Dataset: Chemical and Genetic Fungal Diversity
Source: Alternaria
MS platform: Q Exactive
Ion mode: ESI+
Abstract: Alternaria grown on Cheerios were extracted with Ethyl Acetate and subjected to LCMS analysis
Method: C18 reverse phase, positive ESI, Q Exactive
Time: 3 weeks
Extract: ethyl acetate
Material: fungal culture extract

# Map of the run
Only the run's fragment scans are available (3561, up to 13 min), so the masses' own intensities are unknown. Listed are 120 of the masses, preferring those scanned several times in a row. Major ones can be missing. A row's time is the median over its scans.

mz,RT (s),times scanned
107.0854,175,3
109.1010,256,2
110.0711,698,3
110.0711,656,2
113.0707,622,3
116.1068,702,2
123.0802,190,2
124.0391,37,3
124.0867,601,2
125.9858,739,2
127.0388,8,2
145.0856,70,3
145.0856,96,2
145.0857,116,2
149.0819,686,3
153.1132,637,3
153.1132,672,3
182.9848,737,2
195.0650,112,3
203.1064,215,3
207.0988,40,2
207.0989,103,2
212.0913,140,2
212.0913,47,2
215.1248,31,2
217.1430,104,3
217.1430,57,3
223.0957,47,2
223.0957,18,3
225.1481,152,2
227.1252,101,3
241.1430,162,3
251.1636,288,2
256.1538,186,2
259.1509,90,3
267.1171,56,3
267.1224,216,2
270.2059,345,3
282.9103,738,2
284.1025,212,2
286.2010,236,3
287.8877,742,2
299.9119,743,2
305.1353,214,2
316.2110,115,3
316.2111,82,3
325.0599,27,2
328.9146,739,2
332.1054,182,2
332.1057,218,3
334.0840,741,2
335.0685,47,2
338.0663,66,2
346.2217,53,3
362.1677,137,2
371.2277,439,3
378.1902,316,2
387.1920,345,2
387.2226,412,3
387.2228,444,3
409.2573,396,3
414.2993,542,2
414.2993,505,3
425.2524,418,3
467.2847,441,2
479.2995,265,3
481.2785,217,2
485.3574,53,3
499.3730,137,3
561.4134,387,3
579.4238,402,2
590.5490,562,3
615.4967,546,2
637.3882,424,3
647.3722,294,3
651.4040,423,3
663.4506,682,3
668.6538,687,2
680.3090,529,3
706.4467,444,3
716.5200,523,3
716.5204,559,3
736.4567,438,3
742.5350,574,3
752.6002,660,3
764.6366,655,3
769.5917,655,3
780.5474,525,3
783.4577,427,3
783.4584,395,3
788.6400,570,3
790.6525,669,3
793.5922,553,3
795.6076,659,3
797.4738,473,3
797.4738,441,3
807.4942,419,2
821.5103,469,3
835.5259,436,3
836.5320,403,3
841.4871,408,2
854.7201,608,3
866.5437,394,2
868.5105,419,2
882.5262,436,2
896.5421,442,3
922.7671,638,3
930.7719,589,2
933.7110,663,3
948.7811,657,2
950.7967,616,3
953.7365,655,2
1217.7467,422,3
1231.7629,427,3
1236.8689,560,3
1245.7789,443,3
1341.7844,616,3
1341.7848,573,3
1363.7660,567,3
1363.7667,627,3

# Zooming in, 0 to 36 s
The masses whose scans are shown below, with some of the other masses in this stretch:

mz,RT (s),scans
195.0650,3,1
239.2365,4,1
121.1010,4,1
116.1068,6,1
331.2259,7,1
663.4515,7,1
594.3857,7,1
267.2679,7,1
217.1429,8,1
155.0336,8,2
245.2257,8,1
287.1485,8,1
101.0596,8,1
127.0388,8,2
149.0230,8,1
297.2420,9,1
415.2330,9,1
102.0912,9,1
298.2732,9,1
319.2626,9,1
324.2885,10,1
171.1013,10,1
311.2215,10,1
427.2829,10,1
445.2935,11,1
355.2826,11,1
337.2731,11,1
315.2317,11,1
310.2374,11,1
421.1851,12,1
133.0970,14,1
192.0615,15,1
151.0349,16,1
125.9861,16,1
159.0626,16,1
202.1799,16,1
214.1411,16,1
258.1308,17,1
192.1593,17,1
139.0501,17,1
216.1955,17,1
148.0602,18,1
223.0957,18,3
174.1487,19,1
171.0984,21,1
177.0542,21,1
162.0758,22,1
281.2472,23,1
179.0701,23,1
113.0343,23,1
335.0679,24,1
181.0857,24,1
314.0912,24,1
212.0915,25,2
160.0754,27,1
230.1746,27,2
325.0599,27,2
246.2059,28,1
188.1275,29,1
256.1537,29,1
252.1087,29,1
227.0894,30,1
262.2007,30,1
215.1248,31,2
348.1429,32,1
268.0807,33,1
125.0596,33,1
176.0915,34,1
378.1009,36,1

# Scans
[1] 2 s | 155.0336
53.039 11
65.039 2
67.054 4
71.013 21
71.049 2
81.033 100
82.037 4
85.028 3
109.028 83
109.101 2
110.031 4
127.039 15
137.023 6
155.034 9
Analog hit: Phloroglucinol | Oc1cc(O)cc(O)c1 | [M+H]+ | delta +27.9949 | +CO. (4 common, 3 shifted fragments) So [M+H]+ of C7H6O4. The formula is firmer than the structure.
Peaks:
  53.039: C4H5+
  71.049: C4H7O+ loss of C3O3
  81.033: C5H5O+ loss of C2H2O3
  85.028: C4H5O2+ loss of C3H2O2
  109.028: C6H5O2+ loss of CH2O2
  127.039: C6H7O3+ loss of CO
  137.023: C7H5O3+ loss of H2O
  155.034: C7H7O4+ (precursor)

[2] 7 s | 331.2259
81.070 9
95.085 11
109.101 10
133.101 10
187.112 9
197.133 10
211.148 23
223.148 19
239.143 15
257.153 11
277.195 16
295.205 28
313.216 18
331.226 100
Ion formula C21H31O3+; adduct and structure open.
Peaks:
  81.070: C6H9+
  95.085: C7H11+
  109.101: C8H13+
  133.101: C10H13+
  187.112: C13H15O+
  197.133: C15H17+
  211.148: C16H19+
  257.153: C17H21O2+ loss of C4H10O
  277.195: C21H25+ loss of 3 H2O
  295.205: C21H27O+ loss of 2 H2O
  313.216: C21H29O2+ loss of H2O
  331.226: C21H31O3+ (precursor)

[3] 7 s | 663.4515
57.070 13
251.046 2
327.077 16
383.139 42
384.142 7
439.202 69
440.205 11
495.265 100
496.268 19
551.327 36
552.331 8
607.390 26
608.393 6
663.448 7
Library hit: Tris(2,4-di-tert-butylphenyl)phosphate; C42H63O4P; [M+H]+; CC(C)(C)c1ccc(OP(=O)(Oc2ccc(C(C)(C)C)cc2C(C)(C)C)Oc2ccc(C(C)(C)C)cc2C(C)(C)C)c(C(C)(C)C)c1. Class: Organic phosphoric acids and derivatives.
Peaks:
  327.077: C18H16O4P+
  383.139: C22H24O4P+
  439.202: C26H32O4P+
  495.265: C30H40O4P+
  551.327: C34H48O4P+
  607.390: C38H56O4P+ loss of C4H8
  663.448: C42H64O4P+ (precursor)

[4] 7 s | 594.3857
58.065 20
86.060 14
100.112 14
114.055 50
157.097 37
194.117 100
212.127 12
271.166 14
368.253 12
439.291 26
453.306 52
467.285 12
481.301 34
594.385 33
[M+H]+ of C30H51N5O7. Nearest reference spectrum Destruxin B, CCC(C)C1NC(=O)C2CCCN2C(=O)C(CC(C)C)OC(=O)CCNC(=O)C(C)N(C)C(=O)C(C(C)C)N(C)C1=O; the fit is partial, so an isomer is as likely. Class: Organic acids and derivatives > Peptidomimetics.
Peaks:
  58.065: C3H8N+
  86.060: C4H8NO+
  114.055: C5H8NO2+
  157.097: C7H13N2O2+
  194.117: C11H16NO2+
  212.127: C11H18NO3+
  271.166: C13H23N2O4+
  368.253: C19H34N3O4+
  453.306: C23H41N4O5+
  481.301: C24H41N4O6+
  594.385: C30H52N5O7+ (precursor)

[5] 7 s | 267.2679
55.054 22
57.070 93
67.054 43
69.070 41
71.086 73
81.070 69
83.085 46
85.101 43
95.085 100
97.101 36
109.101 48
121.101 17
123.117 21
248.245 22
Ion formula C18H35O+; adduct and structure open. Likely class: Fatty Acyls.
Peaks:
  55.054: C4H7+
  57.070: C4H9+
  67.054: C5H7+
  69.070: C5H9+
  71.086: C5H11+
  81.070: C6H9+
  83.085: C6H11+
  85.101: C6H13+
  95.085: C7H11+
  97.101: C7H13+
  109.101: C8H13+
  123.117: C9H15+

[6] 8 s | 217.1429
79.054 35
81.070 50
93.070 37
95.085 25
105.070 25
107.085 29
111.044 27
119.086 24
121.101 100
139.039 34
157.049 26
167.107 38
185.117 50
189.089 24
C11H21O4+; most likely C11H20O4 as [M+H]+. No structure assigned.
Peaks:
  79.054: C6H7+
  81.070: C6H9+
  93.070: C7H9+
  95.085: C7H11+
  105.070: C8H9+
  107.085: C8H11+
  111.044: C6H7O2+
  119.086: C9H11+
  167.107: C10H15O2+
  185.117: C10H17O3+ loss of CH4O

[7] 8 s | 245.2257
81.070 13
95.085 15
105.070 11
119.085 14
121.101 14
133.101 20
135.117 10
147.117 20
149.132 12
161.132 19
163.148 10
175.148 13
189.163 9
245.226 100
Precursor ion composition C18H29+; no structure assigned.
Peaks:
  81.070: C6H9+
  95.085: C7H11+
  105.070: C8H9+
  119.085: C9H11+
  133.101: C10H13+
  135.117: C10H15+
  147.117: C11H15+ loss of C7H14
  149.132: C11H17+ loss of C7H12
  161.132: C12H17+ loss of C6H12
  163.148: C12H19+ loss of C6H10
  175.148: C13H19+ loss of C5H10
  189.163: C14H21+ loss of C4H8
  245.226: C18H29+ (precursor)

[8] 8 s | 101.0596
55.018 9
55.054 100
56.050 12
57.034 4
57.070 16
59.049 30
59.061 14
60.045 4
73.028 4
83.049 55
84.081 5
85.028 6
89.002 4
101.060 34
Ion formula C5H9O2+; adduct and structure open. Likely class: Lactones.
Peaks:
  55.018: C3H3O+ loss of C2H6O
  55.054: C4H7+ loss of CH2O2
  57.070: C4H9+ loss of CO2
  59.049: C3H7O+ loss of C2H2O
  73.028: C3H5O2+ loss of C2H4
  83.049: C5H7O+ loss of H2O
  85.028: C4H5O2+ loss of CH4
  101.060: C5H9O2+ (precursor)

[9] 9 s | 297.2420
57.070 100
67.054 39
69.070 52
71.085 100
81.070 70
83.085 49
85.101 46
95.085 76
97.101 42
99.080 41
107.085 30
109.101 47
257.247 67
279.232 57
Ion formula C18H33O3+; adduct and structure open. May be an in-source fragment.
Peaks:
  57.070: C4H9+
  67.054: C5H7+
  69.070: C5H9+
  71.085: C5H11+
  81.070: C6H9+
  83.085: C6H11+
  85.101: C6H13+
  95.085: C7H11+
  97.101: C7H13+
  99.080: C6H11O+
  107.085: C8H11+
  109.101: C8H13+
  279.232: C18H31O2+ loss of H2O

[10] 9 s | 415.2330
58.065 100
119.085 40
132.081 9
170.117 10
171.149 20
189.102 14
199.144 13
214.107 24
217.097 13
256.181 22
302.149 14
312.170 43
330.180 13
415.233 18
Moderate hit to Tentoxin, CC(C)CC1NC(=O)C(C)N(C)C(=O)CNC(=O)C(=Cc2ccccc2)N(C)C1=O; C22H30N4O4 as [M+H]+. The formula is firmer than the structure. (Organic acids and derivatives / Carboxylic acids and derivatives).
Peaks:
  58.065: C3H8N+
  132.081: C9H10N+
  171.149: C9H19N2O+
  189.102: C11H13N2O+
  199.144: C10H19N2O2+
  217.097: C12H13N2O2+
  256.181: C16H22N3+
  302.149: C16H20N3O3+
  312.170: C18H22N3O2+
  330.180: C18H24N3O3+ loss of C4H7NO
  415.233: C22H31N4O4+ (precursor)

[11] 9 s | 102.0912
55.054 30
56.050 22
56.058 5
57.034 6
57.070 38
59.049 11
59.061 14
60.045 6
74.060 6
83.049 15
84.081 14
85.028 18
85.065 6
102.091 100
Ion formula C5H12NO+; adduct and structure open.
Peaks:
  55.054: C4H7+ loss of CH5NO
  56.050: C3H6N+ loss of C2H6O
  57.034: C3H5O+ loss of C2H7N
  57.070: C4H9+ loss of CH3NO
  59.049: C3H7O+ loss of C2H5N
  60.045: C2H6NO+ loss of C3H6
  74.060: C3H8NO+ loss of C2H4
  84.081: C5H10N+ loss of H2O
  85.065: C5H9O+ loss of NH3
  102.091: C5H12NO+ (precursor)

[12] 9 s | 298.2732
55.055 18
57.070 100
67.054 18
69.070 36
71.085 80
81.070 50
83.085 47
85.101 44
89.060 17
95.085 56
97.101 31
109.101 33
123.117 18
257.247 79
Ion formula C18H36NO2+; adduct and structure open.
Peaks:
  55.055: C4H7+
  57.070: C4H9+
  67.054: C5H7+
  69.070: C5H9+
  71.085: C5H11+
  81.070: C6H9+
  83.085: C6H11+
  85.101: C6H13+
  95.085: C7H11+
  97.101: C7H13+
  109.101: C8H13+
  123.117: C9H15+
  257.247: C16H33O2+ loss of C2H3N

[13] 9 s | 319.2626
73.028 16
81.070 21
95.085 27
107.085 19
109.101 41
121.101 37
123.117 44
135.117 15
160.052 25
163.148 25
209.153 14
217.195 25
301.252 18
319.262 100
Ion formula C21H35O2+; adduct and structure open.
Peaks:
  73.028: C3H5O2+
  81.070: C6H9+
  95.085: C7H11+
  107.085: C8H11+
  109.101: C8H13+
  123.117: C9H15+
  135.117: C10H15+
  163.148: C12H19+
  209.153: C13H21O2+
  217.195: C16H25+
  301.252: C21H33O+ loss of H2O
  319.262: C21H35O2+ (precursor)

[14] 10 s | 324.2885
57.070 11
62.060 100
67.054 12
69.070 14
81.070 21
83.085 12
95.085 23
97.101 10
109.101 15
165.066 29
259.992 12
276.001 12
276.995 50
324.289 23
N-acylethanolamine; NAE 18:2; C20H37NO2; [M+H]+. The chain is known only by its carbons and double bonds.
Peaks:
  57.070: C4H9+
  62.060: C2H8NO+
  67.054: C5H7+
  69.070: C5H9+
  81.070: C6H9+
  83.085: C6H11+
  95.085: C7H11+
  97.101: C7H13+
  109.101: C8H13+
  324.289: C20H38NO2+ (precursor)

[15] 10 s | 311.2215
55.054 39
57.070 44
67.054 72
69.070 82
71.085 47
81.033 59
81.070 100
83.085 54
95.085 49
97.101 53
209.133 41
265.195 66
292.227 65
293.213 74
Ion formula C18H31O4+; adduct and structure open.
Peaks:
  55.054: C4H7+
  57.070: C4H9+
  67.054: C5H7+
  69.070: C5H9+
  71.085: C5H11+
  81.033: C5H5O+
  81.070: C6H9+
  83.085: C6H11+
  95.085: C7H11+
  97.101: C7H13+
  209.133: C16H17+

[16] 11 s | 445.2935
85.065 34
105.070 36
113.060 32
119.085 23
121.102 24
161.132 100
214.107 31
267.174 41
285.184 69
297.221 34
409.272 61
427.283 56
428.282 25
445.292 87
Ion formula C27H41O5+; adduct and structure open.
Peaks:
  85.065: C5H9O+
  105.070: C8H9+
  113.060: C6H9O2+
  119.085: C9H11+
  161.132: C12H17+
  267.174: C19H23O+
  285.184: C19H25O2+
  297.221: C21H29O+
  409.272: C27H37O3+ loss of 2 H2O
  427.283: C27H39O4+ loss of H2O
  445.292: C27H41O5+ (precursor)

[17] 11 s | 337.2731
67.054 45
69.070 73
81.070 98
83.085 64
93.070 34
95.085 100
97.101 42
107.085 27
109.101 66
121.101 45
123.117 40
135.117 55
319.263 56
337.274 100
Ion formula C21H37O3+; adduct and structure open.
Peaks:
  67.054: C5H7+
  69.070: C5H9+
  81.070: C6H9+
  83.085: C6H11+
  93.070: C7H9+
  95.085: C7H11+
  97.101: C7H13+
  107.085: C8H11+
  109.101: C8H13+
  123.117: C9H15+
  135.117: C10H15+
  319.263: C21H35O2+ loss of H2O
  337.274: C21H37O3+ (precursor)

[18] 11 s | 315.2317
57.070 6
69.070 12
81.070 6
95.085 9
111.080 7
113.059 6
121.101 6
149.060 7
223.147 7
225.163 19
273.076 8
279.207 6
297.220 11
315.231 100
Ion formula C21H31O2+; adduct and structure open.
Peaks:
  57.070: C4H9+
  69.070: C5H9+
  81.070: C6H9+
  95.085: C7H11+
  111.080: C7H11O+
  113.059: C6H9O2+
  149.060: C9H9O2+
  225.163: C17H21+ loss of C4H10O2
  297.220: C21H29O+ loss of H2O
  315.231: C21H31O2+ (precursor)

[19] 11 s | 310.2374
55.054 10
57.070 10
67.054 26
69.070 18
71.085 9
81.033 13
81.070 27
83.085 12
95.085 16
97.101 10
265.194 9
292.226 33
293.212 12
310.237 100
Ion formula C18H32NO3+; adduct and structure open.
Peaks:
  55.054: C4H7+
  57.070: C4H9+
  67.054: C5H7+
  69.070: C5H9+
  71.085: C5H11+
  81.033: C5H5O+
  81.070: C6H9+
  83.085: C6H11+
  95.085: C7H11+
  97.101: C7H13+
  292.226: C18H30NO2+ loss of H2O
  310.237: C18H32NO3+ (precursor)

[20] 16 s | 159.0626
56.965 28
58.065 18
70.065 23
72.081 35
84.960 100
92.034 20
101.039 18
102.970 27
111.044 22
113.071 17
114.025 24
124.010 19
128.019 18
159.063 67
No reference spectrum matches. No confident formula. Fragments with one fitting formula: 113.071 C5H9N2O+.

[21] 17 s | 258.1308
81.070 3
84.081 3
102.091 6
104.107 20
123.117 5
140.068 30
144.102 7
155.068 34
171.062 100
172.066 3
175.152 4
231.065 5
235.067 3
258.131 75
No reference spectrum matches. No confident formula. Fragments with one fitting formula: 144.102 C7H14NO2+, 104.107 C5H14NO+, 102.091 C5H12NO+. Possible markers: 104.107 (choline).

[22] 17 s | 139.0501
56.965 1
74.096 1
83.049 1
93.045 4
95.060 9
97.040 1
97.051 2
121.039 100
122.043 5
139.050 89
Neutral formula C6H6N2O2 ([M+H]+); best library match Urocanic acid, SMILES O=C(O)C=Cc1c[nH]cn1. Regioisomers cannot be ruled out by MS2. (Organoheterocyclic compounds > Azoles).
Peaks:
  93.045: C5H5N2+ loss of CH2O2
  95.060: C5H7N2+ loss of CO2
  97.040: C4H5N2O+ loss of C2H2O
  121.039: C6H5N2O+ loss of H2O
  139.050: C6H7N2O2+ (precursor)

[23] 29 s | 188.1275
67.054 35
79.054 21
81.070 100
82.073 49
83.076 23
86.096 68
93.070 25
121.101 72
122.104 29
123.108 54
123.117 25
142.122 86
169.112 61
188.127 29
Ion formula C9H18NO3+; adduct and structure open.

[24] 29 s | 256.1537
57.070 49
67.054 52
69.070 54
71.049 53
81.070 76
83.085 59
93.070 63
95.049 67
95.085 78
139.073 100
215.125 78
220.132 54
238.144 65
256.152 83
Tentative composition C13H22NO4+.
Peaks:
  57.070: C4H9+
  67.054: C5H7+
  69.070: C5H9+
  71.049: C4H7O+
  81.070: C6H9+
  83.085: C6H11+
  93.070: C7H9+
  95.049: C6H7O+
  95.085: C7H11+
  220.132: C13H18NO2+ loss of 2 H2O
  238.144: C13H20NO3+ loss of H2O
  256.152: C13H22NO4+ (precursor)

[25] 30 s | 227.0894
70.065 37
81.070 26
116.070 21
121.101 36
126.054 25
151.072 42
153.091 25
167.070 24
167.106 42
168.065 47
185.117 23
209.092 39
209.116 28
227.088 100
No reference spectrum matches. No confident formula. Fragments with one fitting formula: 168.065 C8H10NO3+, 116.070 C5H10NO2+, 81.070 C6H9+, 70.065 C4H8N+. Possible markers: 70.065 (proline immonium).

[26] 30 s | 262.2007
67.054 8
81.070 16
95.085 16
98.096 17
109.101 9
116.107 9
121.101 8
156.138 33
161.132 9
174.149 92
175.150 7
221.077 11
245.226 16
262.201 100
Ion formula C13H28NO4+; adduct and structure open.
Peaks:
  67.054: C5H7+
  81.070: C6H9+
  95.085: C7H11+
  98.096: C6H12N+
  109.101: C8H13+
  116.107: C6H14NO+
  156.138: C9H18NO+
  161.132: C12H17+
  174.149: C9H20NO2+ loss of C4H8O2
  262.201: C13H28NO4+ (precursor)

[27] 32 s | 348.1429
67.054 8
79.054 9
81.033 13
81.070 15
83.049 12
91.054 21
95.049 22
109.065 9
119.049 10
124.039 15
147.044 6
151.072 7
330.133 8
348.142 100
Ion formula C18H22NO6+; adduct and structure open.
Peaks:
  67.054: C5H7+
  79.054: C6H7+
  81.033: C5H5O+
  81.070: C6H9+
  83.049: C5H7O+
  91.054: C7H7+
  95.049: C6H7O+
  109.065: C7H9O+
  119.049: C8H7O+
  124.039: C6H6NO2+
  147.044: C9H7O2+
  330.133: C18H20NO5+ loss of H2O
  348.142: C18H22NO6+ (precursor)

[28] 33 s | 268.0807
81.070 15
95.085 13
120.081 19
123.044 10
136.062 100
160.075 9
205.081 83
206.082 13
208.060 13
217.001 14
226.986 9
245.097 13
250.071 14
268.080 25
Tentative composition C12H14NO6+.

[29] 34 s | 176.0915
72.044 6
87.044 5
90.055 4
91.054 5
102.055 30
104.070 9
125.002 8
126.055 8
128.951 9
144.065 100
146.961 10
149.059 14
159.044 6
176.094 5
C7H14NO4+; most likely C7H13NO4 as [M+H]+. No structure assigned.
Peaks:
  72.044: C3H6NO+
  87.044: C4H7O2+ loss of C3H7NO2
  90.055: C3H8NO2+ loss of C4H6O2
  102.055: C4H8NO2+ loss of C3H6O2
  104.070: C4H10NO2+ loss of C3H4O2
  126.055: C6H8NO2+
  144.065: C6H10NO3+ loss of CH4O

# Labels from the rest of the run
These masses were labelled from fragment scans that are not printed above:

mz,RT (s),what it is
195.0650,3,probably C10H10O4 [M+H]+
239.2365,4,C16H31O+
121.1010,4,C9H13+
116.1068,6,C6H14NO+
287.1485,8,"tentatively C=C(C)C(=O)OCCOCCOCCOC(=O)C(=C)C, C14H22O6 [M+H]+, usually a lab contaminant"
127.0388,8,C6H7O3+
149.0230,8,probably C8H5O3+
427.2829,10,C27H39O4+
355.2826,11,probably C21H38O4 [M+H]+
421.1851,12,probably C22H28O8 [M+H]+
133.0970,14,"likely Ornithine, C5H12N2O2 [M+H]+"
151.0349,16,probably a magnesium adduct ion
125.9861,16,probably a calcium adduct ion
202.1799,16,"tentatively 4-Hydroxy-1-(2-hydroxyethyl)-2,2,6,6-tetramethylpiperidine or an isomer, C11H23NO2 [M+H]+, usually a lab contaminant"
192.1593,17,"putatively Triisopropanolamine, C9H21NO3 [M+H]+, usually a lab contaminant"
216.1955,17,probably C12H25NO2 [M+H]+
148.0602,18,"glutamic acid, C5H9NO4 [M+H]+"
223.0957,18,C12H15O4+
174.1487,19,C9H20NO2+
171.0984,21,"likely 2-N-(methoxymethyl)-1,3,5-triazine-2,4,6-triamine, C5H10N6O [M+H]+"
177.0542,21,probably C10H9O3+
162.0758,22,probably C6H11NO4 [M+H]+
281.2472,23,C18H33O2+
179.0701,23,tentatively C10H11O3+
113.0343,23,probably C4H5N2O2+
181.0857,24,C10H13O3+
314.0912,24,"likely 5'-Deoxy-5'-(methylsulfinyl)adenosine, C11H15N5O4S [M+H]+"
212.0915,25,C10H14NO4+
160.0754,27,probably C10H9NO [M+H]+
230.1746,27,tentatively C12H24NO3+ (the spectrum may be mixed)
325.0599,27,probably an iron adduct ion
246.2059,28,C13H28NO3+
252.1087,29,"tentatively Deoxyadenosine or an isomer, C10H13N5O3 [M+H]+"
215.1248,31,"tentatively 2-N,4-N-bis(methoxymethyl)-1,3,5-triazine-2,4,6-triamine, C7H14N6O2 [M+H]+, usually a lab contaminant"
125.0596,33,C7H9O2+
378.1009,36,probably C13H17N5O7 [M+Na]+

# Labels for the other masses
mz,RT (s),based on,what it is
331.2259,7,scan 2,C21H31O3+
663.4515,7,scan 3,"putatively Tris(2,4-di-tert-butylphenyl)phosphate, C42H63O4P [M+H]+, usually a lab contaminant"
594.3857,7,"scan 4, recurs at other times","tentatively Destruxin B or an isomer, C30H51N5O7 [M+H]+ (perhaps background, or a peak's tail)"
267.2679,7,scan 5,C18H35O+
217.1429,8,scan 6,probably C11H20O4 [M+H]+
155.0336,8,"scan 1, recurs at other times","probably C7H6O4 [M+H]+ (perhaps background, or a peak's tail)"
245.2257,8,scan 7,C18H29+
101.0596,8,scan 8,C5H9O2+
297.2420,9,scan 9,C18H33O3+
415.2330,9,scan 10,"tentatively Tentoxin or an isomer, C22H30N4O4 [M+H]+"
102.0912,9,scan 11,C5H12NO+
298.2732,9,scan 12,C18H36NO2+
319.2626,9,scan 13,C21H35O2+
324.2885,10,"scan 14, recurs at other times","NAE 18:2, C20H37NO2 [M+H]+ (perhaps background, or a peak's tail)"
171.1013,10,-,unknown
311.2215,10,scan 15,C18H31O4+
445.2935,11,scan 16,C27H41O5+
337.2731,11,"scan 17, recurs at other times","C21H37O3+ (perhaps background, or a peak's tail)"
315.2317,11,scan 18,C21H31O2+
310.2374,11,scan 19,C18H32NO3+
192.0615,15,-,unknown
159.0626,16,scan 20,unknown
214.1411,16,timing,"probably [M+Na]+ of the molecule that gives 192.1593 (putatively Triisopropanolamine), usually a lab contaminant"
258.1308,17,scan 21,unknown
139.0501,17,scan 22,"putatively Urocanic acid, C6H6N2O2 [M+H]+"
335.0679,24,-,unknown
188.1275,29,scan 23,probably C9H18NO3+
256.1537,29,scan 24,tentatively C13H22NO4+
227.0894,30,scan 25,unknown
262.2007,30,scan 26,C13H28NO4+
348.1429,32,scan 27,C18H22NO6+
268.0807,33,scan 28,tentatively C12H14NO6+
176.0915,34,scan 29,probably C7H13NO4 [M+H]+

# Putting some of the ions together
- At 17 s, 2 masses probably come from one molecule, putatively Triisopropanolamine (C9H21NO3), usually a lab contaminant: 192.1593 [M+H]+ and 214.1411 [M+Na]+.